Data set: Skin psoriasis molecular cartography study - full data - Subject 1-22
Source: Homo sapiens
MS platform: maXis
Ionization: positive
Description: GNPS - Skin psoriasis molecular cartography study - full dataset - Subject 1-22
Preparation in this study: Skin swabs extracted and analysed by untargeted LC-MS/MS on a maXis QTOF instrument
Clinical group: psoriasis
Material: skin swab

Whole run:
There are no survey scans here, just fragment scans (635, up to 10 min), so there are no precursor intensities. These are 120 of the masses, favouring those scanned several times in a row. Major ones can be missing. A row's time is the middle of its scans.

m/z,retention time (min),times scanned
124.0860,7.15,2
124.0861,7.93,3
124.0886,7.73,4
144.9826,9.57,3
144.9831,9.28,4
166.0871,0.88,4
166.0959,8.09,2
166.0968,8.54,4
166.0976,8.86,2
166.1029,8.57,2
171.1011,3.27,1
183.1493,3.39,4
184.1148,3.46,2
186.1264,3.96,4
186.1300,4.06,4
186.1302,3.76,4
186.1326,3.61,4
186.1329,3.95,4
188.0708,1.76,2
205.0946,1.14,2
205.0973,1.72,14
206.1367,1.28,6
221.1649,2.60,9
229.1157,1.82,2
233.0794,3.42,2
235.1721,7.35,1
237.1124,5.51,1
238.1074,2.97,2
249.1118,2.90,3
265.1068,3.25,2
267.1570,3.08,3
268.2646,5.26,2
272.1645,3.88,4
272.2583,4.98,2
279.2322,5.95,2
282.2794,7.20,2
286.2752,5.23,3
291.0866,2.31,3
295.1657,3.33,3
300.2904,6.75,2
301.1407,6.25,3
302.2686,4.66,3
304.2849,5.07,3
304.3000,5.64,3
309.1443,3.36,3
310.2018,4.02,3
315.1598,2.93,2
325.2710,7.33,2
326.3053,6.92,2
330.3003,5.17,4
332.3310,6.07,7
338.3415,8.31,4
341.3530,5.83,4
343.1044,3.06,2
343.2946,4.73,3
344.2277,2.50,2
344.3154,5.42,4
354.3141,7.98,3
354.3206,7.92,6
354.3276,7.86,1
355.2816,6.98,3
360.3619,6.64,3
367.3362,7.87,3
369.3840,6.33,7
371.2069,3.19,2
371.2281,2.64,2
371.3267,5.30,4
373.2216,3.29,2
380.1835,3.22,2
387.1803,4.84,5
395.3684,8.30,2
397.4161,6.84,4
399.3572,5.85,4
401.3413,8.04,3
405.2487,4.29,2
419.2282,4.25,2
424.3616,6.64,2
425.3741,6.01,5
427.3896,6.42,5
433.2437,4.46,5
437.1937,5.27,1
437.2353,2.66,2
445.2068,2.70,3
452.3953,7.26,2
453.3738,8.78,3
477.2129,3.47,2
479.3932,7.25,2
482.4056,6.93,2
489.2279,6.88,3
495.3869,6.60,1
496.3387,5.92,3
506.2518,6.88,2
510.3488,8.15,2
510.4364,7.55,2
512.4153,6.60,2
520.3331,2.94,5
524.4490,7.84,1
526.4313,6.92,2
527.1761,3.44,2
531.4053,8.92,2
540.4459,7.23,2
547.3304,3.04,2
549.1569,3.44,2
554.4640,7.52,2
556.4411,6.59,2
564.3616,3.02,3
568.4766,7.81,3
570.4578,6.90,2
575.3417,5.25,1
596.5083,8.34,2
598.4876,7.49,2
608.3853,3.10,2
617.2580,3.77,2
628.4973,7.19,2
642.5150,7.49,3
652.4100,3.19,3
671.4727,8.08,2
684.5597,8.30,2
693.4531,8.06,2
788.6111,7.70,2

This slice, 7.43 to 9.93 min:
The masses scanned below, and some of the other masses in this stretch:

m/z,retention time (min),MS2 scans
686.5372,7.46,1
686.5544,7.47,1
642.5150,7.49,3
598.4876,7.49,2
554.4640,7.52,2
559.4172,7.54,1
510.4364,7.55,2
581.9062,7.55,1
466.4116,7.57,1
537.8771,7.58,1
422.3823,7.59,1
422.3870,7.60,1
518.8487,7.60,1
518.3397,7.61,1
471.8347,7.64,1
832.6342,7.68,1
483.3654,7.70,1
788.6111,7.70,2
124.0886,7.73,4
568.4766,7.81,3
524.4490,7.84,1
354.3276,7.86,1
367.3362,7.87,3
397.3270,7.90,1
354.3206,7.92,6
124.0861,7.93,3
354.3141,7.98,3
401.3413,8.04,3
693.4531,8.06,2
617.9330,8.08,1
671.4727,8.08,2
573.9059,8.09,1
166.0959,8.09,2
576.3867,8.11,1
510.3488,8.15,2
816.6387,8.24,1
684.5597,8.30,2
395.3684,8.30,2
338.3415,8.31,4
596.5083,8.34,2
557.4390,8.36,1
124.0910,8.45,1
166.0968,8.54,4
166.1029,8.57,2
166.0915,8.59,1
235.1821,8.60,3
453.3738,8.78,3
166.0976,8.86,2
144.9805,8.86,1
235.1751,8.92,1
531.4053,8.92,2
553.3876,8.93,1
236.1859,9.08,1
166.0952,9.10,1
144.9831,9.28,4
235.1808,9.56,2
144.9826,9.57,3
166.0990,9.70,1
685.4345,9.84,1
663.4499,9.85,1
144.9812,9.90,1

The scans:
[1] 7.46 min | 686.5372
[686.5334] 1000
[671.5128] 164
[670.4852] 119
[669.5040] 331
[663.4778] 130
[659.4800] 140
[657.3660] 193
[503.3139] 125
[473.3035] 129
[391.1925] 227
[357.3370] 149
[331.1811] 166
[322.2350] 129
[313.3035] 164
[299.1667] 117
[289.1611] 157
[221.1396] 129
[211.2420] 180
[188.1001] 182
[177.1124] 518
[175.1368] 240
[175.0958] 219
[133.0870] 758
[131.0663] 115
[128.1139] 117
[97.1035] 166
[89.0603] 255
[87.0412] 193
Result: Fragments with one fitting formula: 89.0603 C4H9O2+. Often a marker: 89.0603 (polyethylene glycol unit); isomers are possible. Formula: undetermined. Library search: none.

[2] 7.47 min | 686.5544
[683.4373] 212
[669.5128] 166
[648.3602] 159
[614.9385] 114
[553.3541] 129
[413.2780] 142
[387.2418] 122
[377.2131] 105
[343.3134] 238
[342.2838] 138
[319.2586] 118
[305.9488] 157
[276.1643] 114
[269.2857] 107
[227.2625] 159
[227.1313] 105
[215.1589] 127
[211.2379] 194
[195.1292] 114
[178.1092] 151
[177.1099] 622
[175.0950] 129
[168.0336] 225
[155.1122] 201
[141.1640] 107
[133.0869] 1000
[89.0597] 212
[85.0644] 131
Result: Fragments with one fitting formula: 141.1640 C10H21+, 89.0597 C4H9O2+. Often a marker: 89.0597 (polyethylene glycol unit); isomers are possible. Formula: undetermined. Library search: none.

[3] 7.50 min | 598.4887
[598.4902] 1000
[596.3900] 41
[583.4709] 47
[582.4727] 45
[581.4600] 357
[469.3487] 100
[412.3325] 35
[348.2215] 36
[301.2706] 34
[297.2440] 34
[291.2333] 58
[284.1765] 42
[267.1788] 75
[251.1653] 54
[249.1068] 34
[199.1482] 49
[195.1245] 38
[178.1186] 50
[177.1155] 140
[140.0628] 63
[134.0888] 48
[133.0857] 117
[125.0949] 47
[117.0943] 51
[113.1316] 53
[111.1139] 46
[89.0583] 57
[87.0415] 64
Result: Tentative composition C31H68NO9+. A better scan would help confirm this.
Fragment ions: m/z 113.1316 C8H17+; m/z 125.0949 C8H13O+; m/z 140.0628 C11H8+•; m/z 177.1155 C11H15NO+•; m/z 195.1245 C11H17NO2+•; m/z 199.1482 C15H19+; m/z 251.1653 C15H23O3+; m/z 267.1788 C12H27O6+; m/z 291.2333 C19H31O2+; m/z 297.2440 C18H33O3+; m/z 581.4600 C31H65O9+ (loss of NH3); m/z 598.4902 precursor

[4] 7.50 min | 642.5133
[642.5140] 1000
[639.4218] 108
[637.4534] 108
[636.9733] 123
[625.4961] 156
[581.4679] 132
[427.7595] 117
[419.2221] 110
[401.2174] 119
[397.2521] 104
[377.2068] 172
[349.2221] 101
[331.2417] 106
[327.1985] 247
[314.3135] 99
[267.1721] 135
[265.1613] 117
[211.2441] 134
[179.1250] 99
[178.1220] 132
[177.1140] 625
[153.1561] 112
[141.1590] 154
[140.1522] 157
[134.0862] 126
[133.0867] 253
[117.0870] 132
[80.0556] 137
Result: Tentative composition C33H72NO10+.

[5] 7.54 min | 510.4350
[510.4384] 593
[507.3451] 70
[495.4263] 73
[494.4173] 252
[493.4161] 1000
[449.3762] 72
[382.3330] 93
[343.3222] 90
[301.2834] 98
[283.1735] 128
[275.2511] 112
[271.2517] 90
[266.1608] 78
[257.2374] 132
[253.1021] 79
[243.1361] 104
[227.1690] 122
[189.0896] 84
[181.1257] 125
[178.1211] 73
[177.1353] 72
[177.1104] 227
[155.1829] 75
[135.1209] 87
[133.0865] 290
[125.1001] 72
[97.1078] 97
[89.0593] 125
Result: Tentative composition C27H60NO7+. This ion alone may not settle the call.

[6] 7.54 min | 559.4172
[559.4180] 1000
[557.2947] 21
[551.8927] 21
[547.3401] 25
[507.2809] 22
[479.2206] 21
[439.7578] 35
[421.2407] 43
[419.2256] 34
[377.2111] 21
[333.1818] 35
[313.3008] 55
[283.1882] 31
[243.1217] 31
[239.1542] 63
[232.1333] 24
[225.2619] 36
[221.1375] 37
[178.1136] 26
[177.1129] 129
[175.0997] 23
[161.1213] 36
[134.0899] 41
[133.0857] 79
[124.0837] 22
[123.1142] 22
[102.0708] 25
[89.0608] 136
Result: Composition C29H60NaO8+; not identified further. This ion alone may not settle the call.

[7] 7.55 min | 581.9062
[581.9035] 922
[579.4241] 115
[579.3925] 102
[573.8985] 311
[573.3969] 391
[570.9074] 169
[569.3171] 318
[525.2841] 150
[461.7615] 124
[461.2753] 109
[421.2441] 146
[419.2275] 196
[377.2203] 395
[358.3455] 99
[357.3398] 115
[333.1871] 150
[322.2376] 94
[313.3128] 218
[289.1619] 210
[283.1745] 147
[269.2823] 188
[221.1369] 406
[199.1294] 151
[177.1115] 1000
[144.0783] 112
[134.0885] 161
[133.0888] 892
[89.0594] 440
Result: Fragments with one fitting formula: 89.0594 C4H9O2+. Often a marker: 89.0594 (polyethylene glycol unit); isomers are possible. Formula: undetermined. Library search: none.

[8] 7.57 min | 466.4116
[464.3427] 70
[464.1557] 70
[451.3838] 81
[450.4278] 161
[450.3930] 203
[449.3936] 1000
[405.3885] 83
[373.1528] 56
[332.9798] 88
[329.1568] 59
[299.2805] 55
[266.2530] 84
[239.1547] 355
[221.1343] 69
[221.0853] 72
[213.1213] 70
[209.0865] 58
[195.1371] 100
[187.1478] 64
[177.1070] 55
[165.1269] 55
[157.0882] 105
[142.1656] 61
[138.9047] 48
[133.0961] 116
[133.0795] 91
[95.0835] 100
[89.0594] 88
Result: Tentative composition C25H56NO6+. A better scan would help confirm this. Much of the strong signal is not assigned to this ion.

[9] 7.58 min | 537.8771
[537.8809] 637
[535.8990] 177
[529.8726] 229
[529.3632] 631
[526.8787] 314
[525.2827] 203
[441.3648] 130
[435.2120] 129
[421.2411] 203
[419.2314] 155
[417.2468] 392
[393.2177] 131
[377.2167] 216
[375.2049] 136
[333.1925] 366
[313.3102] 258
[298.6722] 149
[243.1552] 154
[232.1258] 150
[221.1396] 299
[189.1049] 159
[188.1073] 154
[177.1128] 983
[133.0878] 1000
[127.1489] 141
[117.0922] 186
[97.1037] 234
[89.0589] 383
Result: Fragments with one fitting formula: 127.1489 C9H19+, 89.0589 C4H9O2+. Often a marker: 89.0589 (polyethylene glycol unit); isomers are possible. Formula: undetermined. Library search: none.

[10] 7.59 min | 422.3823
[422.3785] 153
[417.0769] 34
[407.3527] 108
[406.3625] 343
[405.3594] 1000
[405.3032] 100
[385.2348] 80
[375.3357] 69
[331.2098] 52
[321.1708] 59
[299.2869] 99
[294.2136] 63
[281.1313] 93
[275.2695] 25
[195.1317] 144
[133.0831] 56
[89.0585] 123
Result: C23H52NO5+; most likely C23H48O5 as [M+NH4]+. No structure assigned. A better scan would help confirm this.
Fragment ions: m/z 405.3594 C23H49O5+ (loss of NH3); m/z 422.3785 precursor
Structure candidates for C23H48O5 [M+NH4]+, most likely first: 2-[2-[2-(2-pentadecoxyethoxy)ethoxy]ethoxy]ethanol, CCCCCCCCCCCCCCCOCCOCCOCCOCCO, p=24%; not listed, p=76%

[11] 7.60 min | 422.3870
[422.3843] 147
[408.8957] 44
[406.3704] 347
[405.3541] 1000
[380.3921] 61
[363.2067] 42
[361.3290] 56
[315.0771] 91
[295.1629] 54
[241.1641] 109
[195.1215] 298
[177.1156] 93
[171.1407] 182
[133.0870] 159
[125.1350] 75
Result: Tentative composition C23H52NO5+. A better scan would help confirm this.
Fragment ions: m/z 195.1215 C8H19O5+; m/z 361.3290 C21H45O4+ (loss of C2H7NO); m/z 405.3541 C23H49O5+ (loss of NH3); m/z 422.3843 precursor
Structure candidates for C23H48O5 [M+NH4]+, most likely first: 2-[2-[2-(2-pentadecoxyethoxy)ethoxy]ethoxy]ethanol, CCCCCCCCCCCCCCCOCCOCCOCCOCCO, p=24%; not listed, p=76%

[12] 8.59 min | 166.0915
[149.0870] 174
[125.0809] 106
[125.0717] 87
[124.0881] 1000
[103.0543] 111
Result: Formula: undetermined. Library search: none.

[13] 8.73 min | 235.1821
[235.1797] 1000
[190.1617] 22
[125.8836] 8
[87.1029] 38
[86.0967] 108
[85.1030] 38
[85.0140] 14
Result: Composition C14H23N2O+; not identified further. A better scan would help confirm this.

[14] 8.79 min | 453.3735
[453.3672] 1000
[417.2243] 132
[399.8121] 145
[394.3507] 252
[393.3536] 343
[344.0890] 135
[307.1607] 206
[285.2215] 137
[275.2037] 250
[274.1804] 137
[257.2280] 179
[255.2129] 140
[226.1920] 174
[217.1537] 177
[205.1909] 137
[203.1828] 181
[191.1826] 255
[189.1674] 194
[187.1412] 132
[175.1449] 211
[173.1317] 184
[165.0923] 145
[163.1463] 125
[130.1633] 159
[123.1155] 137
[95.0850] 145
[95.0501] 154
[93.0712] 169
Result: Neutral losses: C2H4O2 to 393.3536. Fragments with one fitting formula: 95.0850 C7H11+, 95.0501 C6H7O+. Formula: undetermined. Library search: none.

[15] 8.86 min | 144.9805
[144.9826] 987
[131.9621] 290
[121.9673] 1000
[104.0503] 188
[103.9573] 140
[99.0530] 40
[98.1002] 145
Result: Likely inorganic or metal-containing ion.

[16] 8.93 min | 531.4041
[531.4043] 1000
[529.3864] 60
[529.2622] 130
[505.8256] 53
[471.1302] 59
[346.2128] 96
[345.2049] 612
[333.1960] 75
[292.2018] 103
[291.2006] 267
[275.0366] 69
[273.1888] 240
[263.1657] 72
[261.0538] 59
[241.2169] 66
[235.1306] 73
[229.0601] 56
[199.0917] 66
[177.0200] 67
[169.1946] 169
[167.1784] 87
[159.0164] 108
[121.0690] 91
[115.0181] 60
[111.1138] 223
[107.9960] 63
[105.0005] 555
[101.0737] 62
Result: Tentative composition C30H59O5S+. Class: Carboxylic acids and derivatives.
Fragment ions: m/z 105.0005 C3H5O2S+; m/z 121.0690 C5H13OS+; m/z 167.1784 C12H23+; m/z 169.1946 C12H25+; m/z 177.0200 C6H9O4S+; m/z 241.2169 C15H29O2+; m/z 273.1888 C15H29O2S+; m/z 291.2006 C15H31O3S+; m/z 531.4043 precursor

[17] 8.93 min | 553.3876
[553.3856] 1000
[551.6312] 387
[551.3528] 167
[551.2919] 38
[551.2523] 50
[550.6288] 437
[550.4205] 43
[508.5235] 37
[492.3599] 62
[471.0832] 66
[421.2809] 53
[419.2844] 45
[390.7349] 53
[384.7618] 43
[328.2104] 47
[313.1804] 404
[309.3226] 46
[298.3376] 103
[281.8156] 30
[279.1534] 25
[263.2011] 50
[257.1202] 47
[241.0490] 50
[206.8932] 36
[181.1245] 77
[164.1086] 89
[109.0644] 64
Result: Tentative composition C33H54NaO5+. A better scan would help confirm this.

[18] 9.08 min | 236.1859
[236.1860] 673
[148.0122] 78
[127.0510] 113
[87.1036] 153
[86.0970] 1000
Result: C11H26NO4+; most likely C11H25NO4 as [M+H]+. No structure assigned. A better scan would help confirm this.
Fragment ions: m/z 86.0970 C5H12N+ (loss of C6H14O4); m/z 236.1860 precursor

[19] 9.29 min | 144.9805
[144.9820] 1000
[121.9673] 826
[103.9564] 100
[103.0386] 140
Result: Tentative composition C2H7ClO3P+. A better scan would help confirm this.

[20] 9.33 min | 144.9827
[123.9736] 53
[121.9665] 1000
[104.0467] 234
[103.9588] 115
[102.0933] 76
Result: Likely inorganic or metal-containing ion.

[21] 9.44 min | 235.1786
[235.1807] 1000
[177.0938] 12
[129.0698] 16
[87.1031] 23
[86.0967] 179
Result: C14H23N2O+; most likely C14H22N2O as [M+H]+. No structure assigned.
Fragment ions: m/z 86.0967 C5H12N+ (loss of C9H11NO); m/z 129.0698 C10H9+; m/z 235.1807 precursor

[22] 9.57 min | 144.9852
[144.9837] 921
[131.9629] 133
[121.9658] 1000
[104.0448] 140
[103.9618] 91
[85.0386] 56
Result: Tentative composition C5H2N2NaS+. Much of the strong signal is not assigned to this ion.

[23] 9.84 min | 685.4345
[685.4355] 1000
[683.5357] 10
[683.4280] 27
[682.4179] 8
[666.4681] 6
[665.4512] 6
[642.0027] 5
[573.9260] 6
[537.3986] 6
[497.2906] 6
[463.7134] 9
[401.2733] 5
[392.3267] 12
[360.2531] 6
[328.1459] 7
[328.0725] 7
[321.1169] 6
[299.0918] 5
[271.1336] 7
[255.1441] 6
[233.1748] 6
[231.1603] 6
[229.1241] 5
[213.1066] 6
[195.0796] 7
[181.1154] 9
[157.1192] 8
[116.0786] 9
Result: Composition C42H63NaO4P+; not identified further. This ion alone may not settle the call.

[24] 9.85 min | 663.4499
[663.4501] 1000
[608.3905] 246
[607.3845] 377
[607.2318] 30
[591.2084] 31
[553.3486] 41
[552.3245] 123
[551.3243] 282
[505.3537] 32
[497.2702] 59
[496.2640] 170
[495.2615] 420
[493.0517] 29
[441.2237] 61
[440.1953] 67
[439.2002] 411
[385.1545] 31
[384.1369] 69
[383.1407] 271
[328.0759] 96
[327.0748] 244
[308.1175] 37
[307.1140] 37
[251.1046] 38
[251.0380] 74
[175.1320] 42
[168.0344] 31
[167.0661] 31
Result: C42H64O4P+; most likely C42H63O4P as [M+H]+. No structure assigned.

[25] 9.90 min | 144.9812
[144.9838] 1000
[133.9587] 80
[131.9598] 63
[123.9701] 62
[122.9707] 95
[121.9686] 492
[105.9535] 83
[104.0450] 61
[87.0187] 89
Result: Likely inorganic or metal-containing ion.

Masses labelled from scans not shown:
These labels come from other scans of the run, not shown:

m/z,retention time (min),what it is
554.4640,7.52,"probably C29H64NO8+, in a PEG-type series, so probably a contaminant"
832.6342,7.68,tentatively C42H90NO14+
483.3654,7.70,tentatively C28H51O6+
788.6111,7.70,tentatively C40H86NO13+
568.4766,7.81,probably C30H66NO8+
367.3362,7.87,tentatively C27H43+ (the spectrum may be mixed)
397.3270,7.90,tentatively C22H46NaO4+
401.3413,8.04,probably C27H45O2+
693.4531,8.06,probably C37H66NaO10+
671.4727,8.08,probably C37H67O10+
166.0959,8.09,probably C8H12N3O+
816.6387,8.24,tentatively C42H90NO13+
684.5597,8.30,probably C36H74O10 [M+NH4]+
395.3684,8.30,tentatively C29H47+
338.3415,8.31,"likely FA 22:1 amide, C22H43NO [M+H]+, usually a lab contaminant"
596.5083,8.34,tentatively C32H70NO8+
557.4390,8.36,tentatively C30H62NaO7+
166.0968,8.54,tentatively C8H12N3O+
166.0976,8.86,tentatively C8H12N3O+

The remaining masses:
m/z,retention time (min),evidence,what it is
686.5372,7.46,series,"probably a PEG-type polymer or detergent, one of a series 44.026 Da apart in neutral mass"
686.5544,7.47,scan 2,unassigned
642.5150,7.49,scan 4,"tentatively C33H72NO10+, in a PEG-type series, so probably a contaminant"
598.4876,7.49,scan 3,"tentatively C31H68NO9+, in a PEG-type series, so probably a contaminant"
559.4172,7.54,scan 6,probably C29H60NaO8+
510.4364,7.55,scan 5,"tentatively C27H60NO7+, in a PEG-type series, so probably a contaminant"
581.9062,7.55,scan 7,unassigned
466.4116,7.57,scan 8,"tentatively C25H56NO6+ (the spectrum may be mixed), in a PEG-type series, so probably a contaminant"
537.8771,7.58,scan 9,unassigned
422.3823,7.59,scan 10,"probably C23H48O5 [M+NH4]+, in a PEG-type series, so probably a contaminant"
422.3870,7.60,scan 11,"tentatively C23H52NO5+, in a PEG-type series, so probably a contaminant"
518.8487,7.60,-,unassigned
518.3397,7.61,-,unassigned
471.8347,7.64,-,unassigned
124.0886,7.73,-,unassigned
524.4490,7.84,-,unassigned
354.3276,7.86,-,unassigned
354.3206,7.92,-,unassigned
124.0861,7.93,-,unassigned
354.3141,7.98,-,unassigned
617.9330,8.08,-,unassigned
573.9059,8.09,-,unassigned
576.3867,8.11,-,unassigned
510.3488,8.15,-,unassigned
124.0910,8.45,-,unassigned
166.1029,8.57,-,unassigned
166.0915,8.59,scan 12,unassigned
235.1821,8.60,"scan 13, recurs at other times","probably C14H23N2O+ (perhaps background, or a peak's tail)"
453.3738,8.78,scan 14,unassigned
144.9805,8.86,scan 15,probably an inorganic or metal-containing ion
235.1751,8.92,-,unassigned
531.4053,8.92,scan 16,tentatively C30H59O5S+
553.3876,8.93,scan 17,tentatively C33H54NaO5+
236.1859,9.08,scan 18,probably C11H25NO4 [M+H]+
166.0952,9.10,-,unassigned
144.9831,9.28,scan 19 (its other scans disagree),tentatively C2H7ClO3P+
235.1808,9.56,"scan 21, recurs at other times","probably C14H22N2O [M+H]+ (perhaps background, or a peak's tail)"
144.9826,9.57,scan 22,tentatively C5H2N2NaS+ (the spectrum may be mixed)
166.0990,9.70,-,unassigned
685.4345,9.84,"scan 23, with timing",probably [M+Na]+ of the molecule that gives 663.4499 (C42H63O4P)
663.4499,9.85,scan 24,probably C42H63O4P [M+H]+
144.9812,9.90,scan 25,probably an inorganic or metal-containing ion

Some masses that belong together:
- At 9.85 min, 2 masses probably come from one molecule, C42H63O4P: 663.4499 [M+H]+ and 685.4345 [M+Na]+.